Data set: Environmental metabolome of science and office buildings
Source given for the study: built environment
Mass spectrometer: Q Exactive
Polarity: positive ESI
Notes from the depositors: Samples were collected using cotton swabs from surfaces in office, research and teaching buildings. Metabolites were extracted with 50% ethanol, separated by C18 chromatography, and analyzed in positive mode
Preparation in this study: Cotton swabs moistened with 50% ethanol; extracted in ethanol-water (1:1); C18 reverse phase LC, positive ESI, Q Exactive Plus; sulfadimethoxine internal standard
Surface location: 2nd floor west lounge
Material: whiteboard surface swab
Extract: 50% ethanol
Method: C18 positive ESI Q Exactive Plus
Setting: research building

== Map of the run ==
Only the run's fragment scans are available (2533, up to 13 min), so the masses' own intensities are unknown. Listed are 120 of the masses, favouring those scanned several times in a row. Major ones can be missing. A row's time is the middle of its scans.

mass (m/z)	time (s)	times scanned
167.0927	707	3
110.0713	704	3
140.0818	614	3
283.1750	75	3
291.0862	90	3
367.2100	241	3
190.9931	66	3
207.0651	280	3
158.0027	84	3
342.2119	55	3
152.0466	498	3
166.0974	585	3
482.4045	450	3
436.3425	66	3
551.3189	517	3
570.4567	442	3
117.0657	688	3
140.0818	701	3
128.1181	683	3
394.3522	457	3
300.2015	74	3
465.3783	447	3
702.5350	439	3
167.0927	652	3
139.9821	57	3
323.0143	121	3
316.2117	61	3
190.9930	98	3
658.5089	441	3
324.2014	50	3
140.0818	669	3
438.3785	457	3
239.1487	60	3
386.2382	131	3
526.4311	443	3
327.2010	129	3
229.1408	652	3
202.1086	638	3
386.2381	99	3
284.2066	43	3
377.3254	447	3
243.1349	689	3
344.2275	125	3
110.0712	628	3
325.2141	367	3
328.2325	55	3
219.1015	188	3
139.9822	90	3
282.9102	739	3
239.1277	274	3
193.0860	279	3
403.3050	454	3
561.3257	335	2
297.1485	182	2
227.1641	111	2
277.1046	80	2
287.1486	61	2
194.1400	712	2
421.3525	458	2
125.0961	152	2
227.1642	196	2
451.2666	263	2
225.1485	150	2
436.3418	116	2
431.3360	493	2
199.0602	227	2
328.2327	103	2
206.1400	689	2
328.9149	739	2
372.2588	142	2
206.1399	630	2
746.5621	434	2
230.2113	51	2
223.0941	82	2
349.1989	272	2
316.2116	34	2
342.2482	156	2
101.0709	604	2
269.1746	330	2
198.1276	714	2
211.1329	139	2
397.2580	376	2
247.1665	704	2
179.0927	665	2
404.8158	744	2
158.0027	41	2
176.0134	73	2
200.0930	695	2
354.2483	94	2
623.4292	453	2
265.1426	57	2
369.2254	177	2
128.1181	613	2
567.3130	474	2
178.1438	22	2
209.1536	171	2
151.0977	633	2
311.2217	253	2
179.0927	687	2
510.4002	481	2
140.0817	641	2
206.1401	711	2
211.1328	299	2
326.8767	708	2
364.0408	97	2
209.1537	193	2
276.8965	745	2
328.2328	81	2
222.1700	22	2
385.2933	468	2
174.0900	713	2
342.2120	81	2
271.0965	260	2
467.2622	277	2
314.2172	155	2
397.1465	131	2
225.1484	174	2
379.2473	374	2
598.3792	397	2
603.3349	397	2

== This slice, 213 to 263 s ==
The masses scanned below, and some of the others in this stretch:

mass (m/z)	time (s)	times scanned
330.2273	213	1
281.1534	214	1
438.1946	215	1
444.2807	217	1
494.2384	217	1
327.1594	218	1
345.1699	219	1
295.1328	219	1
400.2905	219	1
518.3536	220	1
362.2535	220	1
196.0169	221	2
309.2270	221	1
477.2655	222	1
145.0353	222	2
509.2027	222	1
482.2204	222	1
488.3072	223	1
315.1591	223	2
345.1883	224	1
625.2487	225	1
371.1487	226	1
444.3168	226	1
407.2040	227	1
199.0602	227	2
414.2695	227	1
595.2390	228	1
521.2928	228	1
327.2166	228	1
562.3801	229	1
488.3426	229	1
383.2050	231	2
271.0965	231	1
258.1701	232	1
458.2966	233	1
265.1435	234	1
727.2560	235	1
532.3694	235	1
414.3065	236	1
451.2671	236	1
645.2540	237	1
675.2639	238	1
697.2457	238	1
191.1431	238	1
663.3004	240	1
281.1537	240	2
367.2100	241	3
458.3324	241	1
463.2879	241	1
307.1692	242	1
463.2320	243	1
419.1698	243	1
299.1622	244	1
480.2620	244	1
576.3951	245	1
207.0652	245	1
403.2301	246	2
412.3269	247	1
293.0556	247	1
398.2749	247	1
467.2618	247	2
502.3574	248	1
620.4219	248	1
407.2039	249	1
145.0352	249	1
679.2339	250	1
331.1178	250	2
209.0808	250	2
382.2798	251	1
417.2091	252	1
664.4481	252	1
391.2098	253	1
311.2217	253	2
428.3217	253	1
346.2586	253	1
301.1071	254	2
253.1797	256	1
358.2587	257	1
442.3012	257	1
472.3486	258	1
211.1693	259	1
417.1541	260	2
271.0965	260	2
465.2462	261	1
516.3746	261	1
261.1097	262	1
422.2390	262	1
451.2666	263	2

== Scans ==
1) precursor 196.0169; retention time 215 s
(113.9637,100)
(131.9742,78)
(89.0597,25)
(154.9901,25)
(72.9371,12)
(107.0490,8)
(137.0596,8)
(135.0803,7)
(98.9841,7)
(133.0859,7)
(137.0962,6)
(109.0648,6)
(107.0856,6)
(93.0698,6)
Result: Likely iron adduct ion: FeC6H10N3O+. Confidence 0.60.

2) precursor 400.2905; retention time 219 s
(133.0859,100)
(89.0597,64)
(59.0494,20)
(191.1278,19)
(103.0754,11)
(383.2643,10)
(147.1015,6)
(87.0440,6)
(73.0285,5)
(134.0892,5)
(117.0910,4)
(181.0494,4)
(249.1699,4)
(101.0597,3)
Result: C18H42NO8+; most likely C18H38O8 as [M+NH4]+. No structure assigned. Confidence 0.96. Class: Organooxygen compounds.
Chance of each structure for C18H38O8 [M+NH4]+:
  CC(O)COC(C)COC(C)COC(C)COCCOCCOCCO (in silico): 0.07
  CC(CO)OCC(C)OCC(C)OCC(C)OCCOCCOCCO (in silico): 0.06
  not listed: 0.87
Peak formulas, by exact mass:
  383.2643 C18H39O8+ (loss of NH3)
  191.1278 C9H19O4+
  147.1015 C7H15O3+
  133.0859 C6H13O3+
  117.0910 C6H13O2+
  103.0754 C5H11O2+
  89.0597 C4H9O2+
  87.0440 C4H7O2+
  73.0285 C3H5O2+
  59.0494 C3H7O+

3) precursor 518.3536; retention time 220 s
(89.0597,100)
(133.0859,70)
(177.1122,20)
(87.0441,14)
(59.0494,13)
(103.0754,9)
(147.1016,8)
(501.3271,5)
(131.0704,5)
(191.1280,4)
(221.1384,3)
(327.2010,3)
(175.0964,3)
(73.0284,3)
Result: C23H52NO11+; most likely C23H48O11 as [M+NH4]+. No structure assigned. Confidence 0.96. Class: Organooxygen compounds.
Peak formulas, by exact mass:
  501.3271 C23H49O11+ (loss of NH3)
  177.1122 C8H17O4+
  147.1016 C7H15O3+
  133.0859 C6H13O3+
  131.0704 C6H11O3+
  103.0754 C5H11O2+
  89.0597 C4H9O2+
  87.0441 C4H7O2+
  59.0494 C3H7O+

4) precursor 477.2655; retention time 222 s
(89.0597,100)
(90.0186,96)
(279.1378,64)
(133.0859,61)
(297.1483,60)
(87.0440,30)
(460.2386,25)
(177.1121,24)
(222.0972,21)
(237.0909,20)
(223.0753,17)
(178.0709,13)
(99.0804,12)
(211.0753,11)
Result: Tentative composition C21H42NaO10+. This ion alone may not settle the call.

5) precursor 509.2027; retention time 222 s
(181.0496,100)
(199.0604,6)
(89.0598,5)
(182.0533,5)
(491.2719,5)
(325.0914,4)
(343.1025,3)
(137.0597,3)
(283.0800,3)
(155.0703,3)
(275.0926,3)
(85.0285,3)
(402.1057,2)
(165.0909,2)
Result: C25H33O11+; most likely C25H32O11 as [M+H]+. No structure assigned. Confidence 0.98. Class: Tannins.
Chance of each structure for C25H32O11 [M+H]+:
  COc1cc(C(=O)OCC2OC(Oc3cc(C)c(O)cc3C(C)C)C(O)C(O)C2O)cc(OC)c1O (in silico): 0.12
  not listed: 0.88
Peak formulas, by exact mass:
  199.0604 C9H11O5+
  181.0496 C9H9O4+
  89.0598 C4H9O2+

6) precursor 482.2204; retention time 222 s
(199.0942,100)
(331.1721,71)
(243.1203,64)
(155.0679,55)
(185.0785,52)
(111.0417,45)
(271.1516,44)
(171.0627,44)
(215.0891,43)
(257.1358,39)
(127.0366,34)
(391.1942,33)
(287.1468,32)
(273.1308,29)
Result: No annotation.

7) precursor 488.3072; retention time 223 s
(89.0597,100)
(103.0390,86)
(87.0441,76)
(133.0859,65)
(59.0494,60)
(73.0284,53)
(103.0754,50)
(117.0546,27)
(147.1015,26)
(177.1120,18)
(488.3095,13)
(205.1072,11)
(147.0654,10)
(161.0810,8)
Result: C21H46NO11+; most likely C21H42O11 as [M+NH4]+. No structure assigned. Confidence 0.96.
Chance of each structure for C21H42O11 [M+NH4]+:
  CCOC(=O)COCCOCCOCCOCCOCCOCCOCCOCCOC: 0.10
  CCOCCOCCOCCOCCOCCOCCOCCOCCOCC(=O)OC: 0.05
  CC(C)(C)OC(=O)COCCOCCOCCOCCOCCOCCOCCOCO (in silico): 0.04
  not listed: 0.81
Peak formulas, by exact mass:
  488.3095 C21H46NO11+ precursor
  205.1072 C9H17O5+
  177.1120 C8H17O4+
  161.0810 C7H13O4+
  147.1015 C7H15O3+
  147.0654 C6H11O4+
  133.0859 C6H13O3+
  117.0546 C5H9O3+
  103.0754 C5H11O2+
  103.0390 C4H7O3+
  89.0597 C4H9O2+
  87.0441 C4H7O2+
  73.0284 C3H5O2+
  59.0494 C3H7O+

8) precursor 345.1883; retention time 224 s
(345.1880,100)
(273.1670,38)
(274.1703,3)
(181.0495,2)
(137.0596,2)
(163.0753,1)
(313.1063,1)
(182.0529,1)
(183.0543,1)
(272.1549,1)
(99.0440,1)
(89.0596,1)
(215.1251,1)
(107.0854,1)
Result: C15H30NaO7+; most likely C15H30O7 as [M+Na]+. No structure assigned. Confidence 0.88.
Chance of each structure for C15H30O7 [M+Na]+:
  CCCCOCCOCCOCCOCCOCCC(=O)O: 0.48
  CC(O)COC(C)COC(C)COC(C)COCCC(=O)O: 0.08
  not listed: 0.44
Peak formulas, by exact mass:
  345.1880 C15H30NaO7+ precursor
  273.1670 C12H26NaO5+ (loss of C3H4O2)
  137.0596 C8H9O2+

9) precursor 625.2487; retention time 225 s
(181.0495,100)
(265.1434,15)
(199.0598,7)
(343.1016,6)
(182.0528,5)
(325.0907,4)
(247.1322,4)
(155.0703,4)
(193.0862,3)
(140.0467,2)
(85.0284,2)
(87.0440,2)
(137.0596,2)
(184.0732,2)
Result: [M+H]+ of C30H40O14; a weak lead is COc1cc(C(=O)OCC2OC(OC3CC4(C)COC(C)(C3)C4(O)C=CC(C)=CC(=O)O)C(O)C(O)C2O)cc(OC)c1O or something close to it. Confidence 0.64. Class: Tannins.
Peak formulas, by exact mass:
  343.1016 C15H19O9+
  325.0907 C15H17O8+
  265.1434 C15H21O4+
  199.0598 C9H11O5+
  181.0495 C9H9O4+

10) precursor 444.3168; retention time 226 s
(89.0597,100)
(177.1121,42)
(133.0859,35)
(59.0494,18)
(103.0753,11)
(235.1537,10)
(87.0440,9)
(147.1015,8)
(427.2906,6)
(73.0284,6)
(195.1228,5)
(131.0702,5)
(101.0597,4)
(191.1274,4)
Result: C20H46NO9+; most likely C20H42O9 as [M+NH4]+. No structure assigned. Confidence 0.96.
Chance of each structure for C20H42O9 [M+NH4]+:
  CC(O)COC(C)COC(C)COC(C)COCCOCCOCCOCCO (in silico): 0.12
  CC(CO)OCC(C)OCC(C)OCC(C)OCCOCCOCCOCCO (in silico): 0.09
  not listed: 0.79
Peak formulas, by exact mass:
  427.2906 C20H43O9+ (loss of NH3)
  235.1537 C11H23O5+
  195.1228 C8H19O5+
  177.1121 C8H17O4+
  147.1015 C7H15O3+
  133.0859 C6H13O3+
  131.0702 C6H11O3+
  103.0753 C5H11O2+
  101.0597 C5H9O2+
  89.0597 C4H9O2+
  87.0440 C4H7O2+
  73.0284 C3H5O2+
  59.0494 C3H7O+

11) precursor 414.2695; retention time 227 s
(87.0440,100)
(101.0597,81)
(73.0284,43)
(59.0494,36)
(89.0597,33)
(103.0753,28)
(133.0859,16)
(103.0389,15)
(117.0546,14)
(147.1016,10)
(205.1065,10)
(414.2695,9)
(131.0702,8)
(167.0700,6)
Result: Tentative composition C18H40NO9+. Confidence 0.83.
Peak formulas, by exact mass:
  414.2695 C18H40NO9+ precursor
  205.1065 C9H17O5+
  167.0700 C9H11O3+
  147.1016 C7H15O3+
  133.0859 C6H13O3+
  131.0702 C6H11O3+
  117.0546 C5H9O3+
  103.0753 C5H11O2+
  103.0389 C4H7O3+
  101.0597 C5H9O2+
  89.0597 C4H9O2+
  87.0440 C4H7O2+
  73.0284 C3H5O2+
  59.0494 C3H7O+

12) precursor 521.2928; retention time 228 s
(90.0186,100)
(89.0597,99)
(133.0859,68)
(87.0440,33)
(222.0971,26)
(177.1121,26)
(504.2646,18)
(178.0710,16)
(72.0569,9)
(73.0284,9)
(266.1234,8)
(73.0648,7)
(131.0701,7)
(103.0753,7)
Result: Tentative composition C23H46NaO11+. Confidence 0.88. Class: Organooxygen compounds. This ion alone may not settle the call.
Peak formulas, by exact mass:
  177.1121 C8H17O4+
  133.0859 C6H13O3+
  131.0701 C6H11O3+
  103.0753 C5H11O2+
  89.0597 C4H9O2+
  87.0440 C4H7O2+
  73.0648 C4H9O+
  73.0284 C3H5O2+

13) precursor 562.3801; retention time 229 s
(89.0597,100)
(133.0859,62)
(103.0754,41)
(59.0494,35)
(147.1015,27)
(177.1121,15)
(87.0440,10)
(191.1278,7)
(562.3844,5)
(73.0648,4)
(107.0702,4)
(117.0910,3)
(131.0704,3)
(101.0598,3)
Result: C25H56NO12+; most likely C25H52O12 as [M+NH4]+. No structure assigned. Confidence 0.97. Class: Organooxygen compounds.
Chance of each structure for C25H52O12 [M+NH4]+:
  CC(C)OCCOCCOCCOCCOCCOCCOCCOCCOCCOCCOCCO: 0.06
  CCOCCOCCOCCOCCOCCOCCOCCOCCOCCOCCOCCOC: 0.05
  CC(COCCOCCOCCOCCOCCO)OCC(C)OCC(C)OCCOCCOCCO (in silico): 0.04
  not listed: 0.85
Peak formulas, by exact mass:
  562.3844 C25H56NO12+ precursor
  191.1278 C9H19O4+
  177.1121 C8H17O4+
  147.1015 C7H15O3+
  133.0859 C6H13O3+
  103.0754 C5H11O2+
  89.0597 C4H9O2+
  87.0440 C4H7O2+
  73.0648 C4H9O+
  59.0494 C3H7O+

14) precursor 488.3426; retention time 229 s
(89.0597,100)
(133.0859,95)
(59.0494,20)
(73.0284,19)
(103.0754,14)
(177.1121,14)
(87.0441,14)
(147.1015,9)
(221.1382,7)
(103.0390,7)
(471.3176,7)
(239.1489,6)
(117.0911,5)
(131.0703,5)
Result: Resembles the [M+NH4]+ spectrum of undecaethylene glycol (OCCOCCOCCOCCOCCOCCOCCOCCOCCOCCOCCO, m/z 520.3328); the precursor differs by -O2. That gives C22H46O10 ([M+NH4]+). Probably two oxygens fewer; the site is not known. The formula is firmer than the structure.
Peak formulas, by exact mass:
  471.3176 C22H47O10+ (loss of NH3)
  221.1382 C10H21O5+
  177.1121 C8H17O4+
  133.0859 C6H13O3+
  131.0703 C6H11O3+
  89.0597 C4H9O2+
  87.0441 C4H7O2+

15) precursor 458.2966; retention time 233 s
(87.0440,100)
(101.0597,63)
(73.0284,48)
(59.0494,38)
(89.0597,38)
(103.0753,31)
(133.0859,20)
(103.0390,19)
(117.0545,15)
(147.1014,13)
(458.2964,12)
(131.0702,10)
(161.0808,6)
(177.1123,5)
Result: C20H44NO10+; most likely C20H40O10 as [M+NH4]+. No structure assigned. Confidence 0.95.
Chance of each structure for C20H40O10 [M+NH4]+:
  CCOC(=O)CCOCCOCCOCCOCCOCCOCCOCCOC: 0.23
  CCOCCOCCOCCOCCOCCOCCOCCOCCC(=O)OC: 0.14
  not listed: 0.63
Peak formulas, by exact mass:
  458.2964 C20H44NO10+ precursor
  177.1123 C8H17O4+
  161.0808 C7H13O4+
  147.1014 C7H15O3+
  133.0859 C6H13O3+
  131.0702 C6H11O3+
  117.0545 C5H9O3+
  103.0753 C5H11O2+
  103.0390 C4H7O3+
  101.0597 C5H9O2+
  89.0597 C4H9O2+
  87.0440 C4H7O2+
  73.0284 C3H5O2+
  59.0494 C3H7O+

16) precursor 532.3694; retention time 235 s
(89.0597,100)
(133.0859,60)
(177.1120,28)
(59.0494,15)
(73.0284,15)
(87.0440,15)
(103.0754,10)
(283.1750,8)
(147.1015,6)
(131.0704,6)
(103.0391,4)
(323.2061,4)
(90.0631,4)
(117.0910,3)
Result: C24H54NO11+; most likely C24H50O11 as [M+NH4]+. No structure assigned. Confidence 0.93. Class: Organooxygen compounds.
Chance of each structure for C24H50O11 [M+NH4]+:
  CC(CO)OCC(C)OCC(C)OCC(C)OCCOCCOCCOCCOCCOCCO (in silico): 0.08
  CCCCOCCOCCOCCOCCOCCOCCOCCOCCOCCOCCO: 0.08
  CCC(C)OCCOCCOCCOCCOCCOCCOCCOCCOCCOCCO: 0.04
  not listed: 0.80
Peak formulas, by exact mass:
  283.1750 C12H27O7+
  177.1120 C8H17O4+
  147.1015 C7H15O3+
  133.0859 C6H13O3+
  131.0704 C6H11O3+
  103.0754 C5H11O2+
  103.0391 C4H7O3+
  89.0597 C4H9O2+
  87.0440 C4H7O2+
  73.0284 C3H5O2+
  59.0494 C3H7O+

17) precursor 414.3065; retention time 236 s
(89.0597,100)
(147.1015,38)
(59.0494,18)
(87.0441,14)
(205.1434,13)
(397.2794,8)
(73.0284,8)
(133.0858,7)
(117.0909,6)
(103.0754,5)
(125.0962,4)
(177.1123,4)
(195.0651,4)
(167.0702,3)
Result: C19H44NO8+; most likely C19H40O8 as [M+NH4]+. No structure assigned. Confidence 0.92.
Peak formulas, by exact mass:
  397.2794 C19H41O8+ (loss of NH3)
  205.1434 C10H21O4+
  147.1015 C7H15O3+
  133.0858 C6H13O3+
  125.0962 C8H13O+
  117.0909 C6H13O2+
  103.0754 C5H11O2+
  89.0597 C4H9O2+
  87.0441 C4H7O2+
  73.0284 C3H5O2+
  59.0494 C3H7O+

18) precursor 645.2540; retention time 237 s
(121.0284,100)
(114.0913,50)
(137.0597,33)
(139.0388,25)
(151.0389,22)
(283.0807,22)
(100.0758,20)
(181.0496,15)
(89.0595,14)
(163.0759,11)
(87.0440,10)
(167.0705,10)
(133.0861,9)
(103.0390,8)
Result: The ion is C33H41O13+. Confidence 1.00. Class: Lignan glycosides.
Peak formulas, by exact mass:
  283.0807 C13H15O7+
  181.0496 C9H9O4+
  167.0705 C9H11O3+
  163.0759 C10H11O2+
  151.0389 C8H7O3+
  139.0388 C7H7O3+
  137.0597 C8H9O2+
  133.0861 C6H13O3+
  121.0284 C7H5O2+
  103.0390 C4H7O3+
  89.0595 C4H9O2+
  87.0440 C4H7O2+

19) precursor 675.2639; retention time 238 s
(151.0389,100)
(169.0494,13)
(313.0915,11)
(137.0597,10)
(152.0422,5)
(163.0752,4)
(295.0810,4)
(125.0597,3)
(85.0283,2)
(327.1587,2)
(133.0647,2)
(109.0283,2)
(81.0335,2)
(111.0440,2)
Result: [M+H]+ of C34H42O14; a weak lead is COc1cc(CC(CO)C(CO)Cc2ccc(OC3OC(COC(=O)c4ccc(O)c(OC)c4)C(O)C(O)C3O)c(OC)c2)ccc1O or something close to it. Confidence 0.52. Class: Lignan glycosides.
Chance of each structure for C34H42O14 [M+H]+:
  COc1cc(CC(CO)C(CO)Cc2ccc(OC3OC(COC(=O)c4ccc(O)c(OC)c4)C(O)C(O)C3O)c(OC)c2)ccc1O: 0.41
  not listed: 0.59
Peak formulas, by exact mass:
  313.0915 C14H17O8+
  169.0494 C8H9O4+
  151.0389 C8H7O3+
  137.0597 C8H9O2+

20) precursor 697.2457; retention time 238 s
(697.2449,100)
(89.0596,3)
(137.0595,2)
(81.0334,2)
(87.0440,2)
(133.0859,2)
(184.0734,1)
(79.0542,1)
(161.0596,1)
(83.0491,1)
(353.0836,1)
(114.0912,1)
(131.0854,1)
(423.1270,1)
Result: Appears at about the same time as scan 19, and the two masses fit one molecule, C34H42O14, as [M+H]+ there and [M+Na]+ here. Going by this scan only: Small ions: 133.0859 C6H13O3+, 131.0854 C10H11+, 114.0912 C6H12NO+, 89.0596 C4H9O2+, 87.0440 C4H7O2+, 83.0491 C5H7O+, 81.0334 C5H5O+, 79.0542 C6H7+. Commonly read as 133.0859 (polyethylene glycol unit), 89.0596 (polyethylene glycol unit), though other structures fit. Candidate ion formulas, none certain: C31H41N2O16+, score 0.30.

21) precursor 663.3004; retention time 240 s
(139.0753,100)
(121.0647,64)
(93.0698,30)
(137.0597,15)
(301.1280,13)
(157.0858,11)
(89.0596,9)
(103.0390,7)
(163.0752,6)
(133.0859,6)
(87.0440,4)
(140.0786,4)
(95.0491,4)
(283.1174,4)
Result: The ion is C34H47O13+. Confidence 0.93.
Peak formulas, by exact mass:
  301.1280 C14H21O7+
  163.0752 C10H11O2+
  157.0858 C8H13O3+
  139.0753 C8H11O2+
  137.0597 C8H9O2+
  133.0859 C6H13O3+
  121.0647 C8H9O+
  103.0390 C4H7O3+
  95.0491 C6H7O+
  93.0698 C7H9+
  89.0596 C4H9O2+
  87.0440 C4H7O2+

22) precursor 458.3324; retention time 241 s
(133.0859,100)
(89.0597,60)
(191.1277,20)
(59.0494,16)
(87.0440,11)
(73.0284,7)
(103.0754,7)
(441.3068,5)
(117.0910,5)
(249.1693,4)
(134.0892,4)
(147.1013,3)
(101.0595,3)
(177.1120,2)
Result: C21H48NO9+; most likely C21H44O9 as [M+NH4]+. No structure assigned. Confidence 0.96. Class: Organooxygen compounds.
Chance of each structure for C21H44O9 [M+NH4]+:
  CC(CO)OCC(C)OCC(C)OCC(C)OCC(C)OCCOCCOCCO (in silico): 0.09
  CC(O)COC(C)COC(C)COC(C)COC(C)COCCOCCOCCO (in silico): 0.04
  not listed: 0.87
Peak formulas, by exact mass:
  441.3068 C21H45O9+ (loss of NH3)
  249.1693 C12H25O5+
  191.1277 C9H19O4+
  133.0859 C6H13O3+
  117.0910 C6H13O2+
  103.0754 C5H11O2+
  89.0597 C4H9O2+
  87.0440 C4H7O2+
  73.0284 C3H5O2+
  59.0494 C3H7O+

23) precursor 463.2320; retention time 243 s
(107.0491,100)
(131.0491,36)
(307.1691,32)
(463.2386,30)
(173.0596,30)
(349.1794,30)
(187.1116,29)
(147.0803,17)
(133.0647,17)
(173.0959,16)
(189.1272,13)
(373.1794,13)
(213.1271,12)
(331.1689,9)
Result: C25H35O8+; most likely C25H34O8 as [M+H]+. No structure assigned. Confidence 0.97.
Chance of each structure for C25H34O8 [M+H]+:
  OCC1OC(OC(CCCCc2ccc(O)cc2)CCc2ccc(O)cc2)C(O)C(O)C1O: 0.10
  not listed: 0.90
Peak formulas, by exact mass:
  373.1794 C25H25O3+
  349.1794 C23H25O3+
  331.1689 C23H23O2+
  213.1271 C15H17O+
  189.1272 C13H17O+
  187.1116 C13H15O+
  173.0959 C12H13O+
  173.0596 C11H9O2+
  147.0803 C10H11O+
  133.0647 C9H9O+
  131.0491 C9H7O+
  107.0491 C7H7O+

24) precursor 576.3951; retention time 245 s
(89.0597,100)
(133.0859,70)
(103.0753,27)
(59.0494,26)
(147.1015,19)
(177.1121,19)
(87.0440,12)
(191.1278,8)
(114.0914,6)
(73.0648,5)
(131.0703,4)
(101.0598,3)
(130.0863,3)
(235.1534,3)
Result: C26H58NO12+; most likely C26H54O12 as [M+NH4]+. No structure assigned. Confidence 0.97. Class: Organooxygen compounds.
Chance of each structure for C26H54O12 [M+NH4]+:
  COCCOCCOCCOCCOCCOCCOCCOCCOCCOCCOCCOC(C)C: 0.21
  CCCOCCOCCOCCOCCOCCOCCOCCOCCOCCOCCOCCOC: 0.09
  CCCOCCOCCOCCOCC(COCCOCCOCCOC)OCCOCCOCCOC: 0.04
  not listed: 0.66
Peak formulas, by exact mass:
  191.1278 C9H19O4+
  177.1121 C8H17O4+
  147.1015 C7H15O3+
  133.0859 C6H13O3+
  103.0753 C5H11O2+
  89.0597 C4H9O2+
  87.0440 C4H7O2+
  73.0648 C4H9O+
  59.0494 C3H7O+

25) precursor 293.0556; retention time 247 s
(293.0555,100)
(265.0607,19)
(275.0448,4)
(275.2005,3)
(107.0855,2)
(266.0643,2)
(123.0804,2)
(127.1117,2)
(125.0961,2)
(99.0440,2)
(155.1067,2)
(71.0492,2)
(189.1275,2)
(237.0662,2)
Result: Tentative composition C16H9N2O4+. Confidence 0.57.
Peak formulas, by exact mass:
  293.0555 C16H9N2O4+ precursor
  265.0607 C15H9N2O3+ (loss of CO)
  237.0662 C14H9N2O2+ (loss of C2O2)

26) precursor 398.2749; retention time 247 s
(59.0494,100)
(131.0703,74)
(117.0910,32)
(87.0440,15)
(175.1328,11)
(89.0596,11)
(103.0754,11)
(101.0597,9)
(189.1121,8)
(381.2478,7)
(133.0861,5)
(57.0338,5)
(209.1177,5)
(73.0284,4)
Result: C18H40NO8+; most likely C18H36O8 as [M+NH4]+. No structure assigned. Confidence 0.95.
Chance of each structure for C18H36O8 [M+NH4]+:
  CC(O)COC(C)COC(C)COC(C)COC(C)COC(C)C(=O)O (in silico): 0.20
  CC(O)COC(C)COC(C)COC(C)C(=O)OC(C)COC(C)CO: 0.03
  not listed: 0.77
Peak formulas, by exact mass:
  381.2478 C18H37O8+ (loss of NH3)
  209.1177 C12H17O3+
  189.1121 C9H17O4+
  175.1328 C9H19O3+
  133.0861 C6H13O3+
  131.0703 C6H11O3+
  117.0910 C6H13O2+
  103.0754 C5H11O2+
  101.0597 C5H9O2+
  89.0596 C4H9O2+
  87.0440 C4H7O2+
  73.0284 C3H5O2+
  59.0494 C3H7O+
  57.0338 C3H5O+

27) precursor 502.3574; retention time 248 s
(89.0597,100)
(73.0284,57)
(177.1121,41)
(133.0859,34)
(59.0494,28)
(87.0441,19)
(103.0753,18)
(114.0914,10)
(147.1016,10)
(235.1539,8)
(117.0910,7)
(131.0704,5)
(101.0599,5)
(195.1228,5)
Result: C23H52NO10+; most likely C23H48O10 as [M+NH4]+. No structure assigned. Confidence 0.90. Class: Organooxygen compounds.
Peak formulas, by exact mass:
  235.1539 C11H23O5+
  195.1228 C8H19O5+
  177.1121 C8H17O4+
  147.1016 C7H15O3+
  133.0859 C6H13O3+
  131.0704 C6H11O3+
  117.0910 C6H13O2+
  103.0753 C5H11O2+
  101.0599 C5H9O2+
  89.0597 C4H9O2+
  87.0441 C4H7O2+
  73.0284 C3H5O2+
  59.0494 C3H7O+

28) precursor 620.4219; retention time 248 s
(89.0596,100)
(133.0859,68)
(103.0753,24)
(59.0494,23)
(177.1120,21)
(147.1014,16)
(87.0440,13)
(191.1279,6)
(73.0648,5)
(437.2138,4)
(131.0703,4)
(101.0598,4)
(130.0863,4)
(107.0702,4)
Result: C28H62NO13+; most likely C28H58O13 as [M+NH4]+. No structure assigned. Confidence 0.96. Class: Organooxygen compounds.
Peak formulas, by exact mass:
  191.1279 C9H19O4+
  177.1120 C8H17O4+
  147.1014 C7H15O3+
  133.0859 C6H13O3+
  131.0703 C6H11O3+
  103.0753 C5H11O2+
  89.0596 C4H9O2+
  87.0440 C4H7O2+
  73.0648 C4H9O+
  59.0494 C3H7O+

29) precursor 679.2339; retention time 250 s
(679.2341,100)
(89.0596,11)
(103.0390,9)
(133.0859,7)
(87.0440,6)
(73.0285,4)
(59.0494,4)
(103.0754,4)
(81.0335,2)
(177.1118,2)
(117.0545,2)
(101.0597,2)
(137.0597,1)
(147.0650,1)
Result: C34H40NaO13+; most likely C34H40O13 as [M+Na]+. No structure assigned. This ion alone may not settle the call. Confidence 0.78.
Peak formulas, by exact mass:
  679.2341 C34H40NaO13+ precursor
  177.1118 C8H17O4+
  147.0650 C6H11O4+
  137.0597 C8H9O2+
  133.0859 C6H13O3+
  117.0545 C5H9O3+
  103.0754 C5H11O2+
  103.0390 C4H7O3+
  101.0597 C5H9O2+
  89.0596 C4H9O2+
  87.0440 C4H7O2+
  81.0335 C5H5O+
  73.0285 C3H5O2+
  59.0494 C3H7O+

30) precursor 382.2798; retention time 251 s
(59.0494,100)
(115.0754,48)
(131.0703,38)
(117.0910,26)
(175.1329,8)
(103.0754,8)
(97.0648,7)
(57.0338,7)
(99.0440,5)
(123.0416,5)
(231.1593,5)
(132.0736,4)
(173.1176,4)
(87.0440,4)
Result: C18H40NO7+; most likely C18H36O7 as [M+NH4]+. No structure assigned. Confidence 0.93.
Peak formulas, by exact mass:
  175.1329 C9H19O3+
  173.1176 C9H17O3+
  131.0703 C6H11O3+
  117.0910 C6H13O2+
  115.0754 C6H11O2+
  103.0754 C5H11O2+
  99.0440 C5H7O2+
  97.0648 C6H9O+
  59.0494 C3H7O+
  57.0338 C3H5O+

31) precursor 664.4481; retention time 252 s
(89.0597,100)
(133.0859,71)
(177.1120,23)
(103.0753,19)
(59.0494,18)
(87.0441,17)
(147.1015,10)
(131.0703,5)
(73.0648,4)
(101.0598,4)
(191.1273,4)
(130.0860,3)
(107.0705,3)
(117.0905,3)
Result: C30H66NO14+; most likely C30H62O14 as [M+NH4]+. No structure assigned. Confidence 0.97. Class: Organooxygen compounds.
Peak formulas, by exact mass:
  177.1120 C8H17O4+
  147.1015 C7H15O3+
  133.0859 C6H13O3+
  131.0703 C6H11O3+
  103.0753 C5H11O2+
  89.0597 C4H9O2+
  87.0441 C4H7O2+
  73.0648 C4H9O+
  59.0494 C3H7O+

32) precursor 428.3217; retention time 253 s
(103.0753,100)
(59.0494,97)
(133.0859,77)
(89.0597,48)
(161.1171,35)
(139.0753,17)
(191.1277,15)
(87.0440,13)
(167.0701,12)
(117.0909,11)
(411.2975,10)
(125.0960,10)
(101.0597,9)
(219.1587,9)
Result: Tentative composition C20H46NO8+. The call may need more than this one scan. Confidence 0.56.
Peak formulas, by exact mass:
  219.1587 C11H23O4+
  191.1277 C9H19O4+
  167.0701 C9H11O3+
  161.1171 C8H17O3+
  139.0753 C8H11O2+
  133.0859 C6H13O3+
  125.0960 C8H13O+
  117.0909 C6H13O2+
  103.0753 C5H11O2+
  101.0597 C5H9O2+
  89.0597 C4H9O2+
  87.0440 C4H7O2+
  59.0494 C3H7O+

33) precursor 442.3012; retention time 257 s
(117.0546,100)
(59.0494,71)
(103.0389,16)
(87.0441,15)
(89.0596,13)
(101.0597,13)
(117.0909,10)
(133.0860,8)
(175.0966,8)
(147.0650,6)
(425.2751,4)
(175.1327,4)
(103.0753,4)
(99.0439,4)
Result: C20H44NO9+; most likely C20H40O9 as [M+NH4]+. No structure assigned. Confidence 0.91.
Peak formulas, by exact mass:
  425.2751 C20H41O9+ (loss of NH3)
  175.1327 C9H19O3+
  175.0966 C8H15O4+
  147.0650 C6H11O4+
  133.0860 C6H13O3+
  117.0909 C6H13O2+
  117.0546 C5H9O3+
  103.0389 C4H7O3+
  101.0597 C5H9O2+
  89.0596 C4H9O2+
  87.0441 C4H7O2+
  59.0494 C3H7O+

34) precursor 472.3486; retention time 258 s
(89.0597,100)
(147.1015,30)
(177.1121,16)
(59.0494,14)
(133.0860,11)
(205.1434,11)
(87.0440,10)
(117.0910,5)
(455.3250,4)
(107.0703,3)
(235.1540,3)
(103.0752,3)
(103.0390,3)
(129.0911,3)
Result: C22H50NO9+; most likely C22H46O9 as [M+NH4]+. No structure assigned. Confidence 0.75.
Chance of each structure for C22H46O9 [M+NH4]+:
  CC(CO)OCC(C)OCC(C)OCC(C)OCC(C)OCC(C)OCCOCCO (in silico): 0.14
  not listed: 0.86
Peak formulas, by exact mass:
  205.1434 C10H21O4+
  177.1121 C8H17O4+
  147.1015 C7H15O3+
  133.0860 C6H13O3+
  117.0910 C6H13O2+
  89.0597 C4H9O2+
  87.0440 C4H7O2+
  59.0494 C3H7O+

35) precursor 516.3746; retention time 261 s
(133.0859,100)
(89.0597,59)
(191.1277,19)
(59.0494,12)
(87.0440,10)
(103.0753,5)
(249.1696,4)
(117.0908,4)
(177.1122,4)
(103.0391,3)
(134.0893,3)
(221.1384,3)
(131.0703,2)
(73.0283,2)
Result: Tentative composition C24H54NO10+. Confidence 0.75. Class: Organooxygen compounds.
Chance of each structure for C24H50O10 [M+NH4]+:
  CC(CO)OCC(C)OCC(C)OCC(C)OCC(C)OCC(C)OCCOCCOCCO (in silico): 0.15
  not listed: 0.85
Peak formulas, by exact mass:
  249.1696 C12H25O5+
  191.1277 C9H19O4+
  177.1122 C8H17O4+
  133.0859 C6H13O3+
  117.0908 C6H13O2+
  103.0753 C5H11O2+
  89.0597 C4H9O2+
  87.0440 C4H7O2+
  59.0494 C3H7O+

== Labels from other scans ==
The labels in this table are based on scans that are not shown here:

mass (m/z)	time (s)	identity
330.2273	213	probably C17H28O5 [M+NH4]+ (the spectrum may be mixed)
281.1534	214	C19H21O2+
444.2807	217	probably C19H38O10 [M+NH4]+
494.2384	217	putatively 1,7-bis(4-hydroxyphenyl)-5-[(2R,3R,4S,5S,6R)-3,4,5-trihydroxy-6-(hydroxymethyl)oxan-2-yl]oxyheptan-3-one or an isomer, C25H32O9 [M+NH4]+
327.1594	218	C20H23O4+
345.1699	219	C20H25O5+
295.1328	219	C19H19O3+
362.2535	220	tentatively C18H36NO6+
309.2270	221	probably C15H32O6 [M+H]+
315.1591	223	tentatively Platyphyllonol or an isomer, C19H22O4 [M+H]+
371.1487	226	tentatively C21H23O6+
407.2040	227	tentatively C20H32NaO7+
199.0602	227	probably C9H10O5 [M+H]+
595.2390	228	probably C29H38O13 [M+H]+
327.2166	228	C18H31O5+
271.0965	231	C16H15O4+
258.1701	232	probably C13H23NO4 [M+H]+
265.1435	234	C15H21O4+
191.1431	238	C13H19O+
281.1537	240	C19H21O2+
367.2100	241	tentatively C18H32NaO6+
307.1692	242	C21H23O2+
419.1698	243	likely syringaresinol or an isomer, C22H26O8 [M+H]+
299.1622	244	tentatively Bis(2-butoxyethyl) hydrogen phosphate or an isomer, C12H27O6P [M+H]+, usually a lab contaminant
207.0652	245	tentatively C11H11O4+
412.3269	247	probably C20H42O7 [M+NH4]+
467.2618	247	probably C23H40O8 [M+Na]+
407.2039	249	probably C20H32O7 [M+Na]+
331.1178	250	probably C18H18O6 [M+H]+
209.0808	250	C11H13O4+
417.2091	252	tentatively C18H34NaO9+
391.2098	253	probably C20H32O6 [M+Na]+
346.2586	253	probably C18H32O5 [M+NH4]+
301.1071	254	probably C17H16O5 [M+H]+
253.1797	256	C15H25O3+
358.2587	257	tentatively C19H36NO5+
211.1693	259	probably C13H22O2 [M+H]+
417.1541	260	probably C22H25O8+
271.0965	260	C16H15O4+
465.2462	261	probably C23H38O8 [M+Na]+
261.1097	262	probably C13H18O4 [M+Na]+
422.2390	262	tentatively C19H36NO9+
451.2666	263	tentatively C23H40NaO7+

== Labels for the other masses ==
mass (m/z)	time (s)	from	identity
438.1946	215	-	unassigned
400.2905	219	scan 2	probably C18H38O8 [M+NH4]+, in a PEG-type series, so probably a contaminant
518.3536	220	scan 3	probably C23H48O11 [M+NH4]+, in a PEG-type series, so probably a contaminant
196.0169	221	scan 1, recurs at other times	probably an iron adduct ion (perhaps background, or a peak's tail)
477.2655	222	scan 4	tentatively C21H42NaO10+, in a PEG-type series, so probably a contaminant
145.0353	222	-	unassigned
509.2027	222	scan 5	probably C25H32O11 [M+H]+
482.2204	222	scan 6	unassigned
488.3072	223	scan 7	probably C21H42O11 [M+NH4]+
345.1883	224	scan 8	probably C15H30O7 [M+Na]+, in a PEG-type series, so probably a contaminant
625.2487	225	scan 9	tentatively COc1cc(C(=O)OCC2OC(OC3CC4(C)COC(C)(C3)C4(O)C=CC(C)=CC(=O)O)C(O)C(O)C2O)cc(OC)c1O or an isomer, C30H40O14 [M+H]+
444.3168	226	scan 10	probably C20H42O9 [M+NH4]+, in a PEG-type series, so probably a contaminant
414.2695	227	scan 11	tentatively C18H40NO9+
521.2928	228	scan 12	tentatively C23H46NaO11+, in a PEG-type series, so probably a contaminant
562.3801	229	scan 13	probably C25H52O12 [M+NH4]+, in a PEG-type series, so probably a contaminant
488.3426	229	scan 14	probably C22H46O10 [M+NH4]+, in a PEG-type series, so probably a contaminant
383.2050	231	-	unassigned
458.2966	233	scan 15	probably C20H40O10 [M+NH4]+
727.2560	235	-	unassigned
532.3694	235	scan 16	probably C24H50O11 [M+NH4]+, in a PEG-type series, so probably a contaminant
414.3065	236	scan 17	probably C19H40O8 [M+NH4]+
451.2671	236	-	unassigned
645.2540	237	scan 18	C33H41O13+
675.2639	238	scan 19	tentatively COc1cc(CC(CO)C(CO)Cc2ccc(OC3OC(COC(=O)c4ccc(O)c(OC)c4)C(O)C(O)C3O)c(OC)c2)ccc1O or an isomer, C34H42O14 [M+H]+
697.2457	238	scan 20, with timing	probably [M+Na]+ of the molecule that gives 675.2639 (C34H42O14)
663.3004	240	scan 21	C34H47O13+
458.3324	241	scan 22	probably C21H44O9 [M+NH4]+
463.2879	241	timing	probably [M+Na]+ of the molecule that gives 458.3324 (C21H44O9)
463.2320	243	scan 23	probably C25H34O8 [M+H]+
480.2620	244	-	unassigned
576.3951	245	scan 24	probably C26H54O12 [M+NH4]+, in a PEG-type series, so probably a contaminant
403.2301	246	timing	probably [M+Na]+ of the molecule that gives 398.2749 (C18H36O8)
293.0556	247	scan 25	tentatively C16H9N2O4+
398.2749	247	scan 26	probably C18H36O8 [M+NH4]+
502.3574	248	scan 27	probably C23H48O10 [M+NH4]+
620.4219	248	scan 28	probably C28H58O13 [M+NH4]+, in a PEG-type series, so probably a contaminant
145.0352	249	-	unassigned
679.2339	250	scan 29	probably C34H40O13 [M+Na]+
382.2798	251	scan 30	probably C18H36O7 [M+NH4]+
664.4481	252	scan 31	probably C30H62O14 [M+NH4]+, in a PEG-type series, so probably a contaminant
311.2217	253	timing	probably [M+H-H2O]+ of the molecule that gives 346.2586 (C18H32O5)
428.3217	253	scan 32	tentatively C20H46NO8+
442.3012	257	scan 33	probably C20H40O9 [M+NH4]+
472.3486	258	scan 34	probably C22H46O9 [M+NH4]+
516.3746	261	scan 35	tentatively C24H54NO10+

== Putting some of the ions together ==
- At 238 s, 2 masses probably come from one molecule, tentatively COc1cc(CC(CO)C(CO)Cc2ccc(OC3OC(COC(=O)c4ccc(O)c(OC)c4)C(O)C(O)C3O)c(OC)c2)ccc1O or an isomer (C34H42O14): 675.2639 [M+H]+ and 697.2457 [M+Na]+.
- At 241 s, 2 masses probably come from one molecule, C21H44O9: 458.3324 [M+NH4]+ and 463.2879 [M+Na]+.
- At 247 s, 2 masses probably come from one molecule, C18H36O8: 398.2749 [M+NH4]+ and 403.2301 [M+Na]+.
- At 253 s, 2 masses probably come from one molecule, C18H32O5: 346.2586 [M+NH4]+ and 311.2217 [M+H-H2O]+.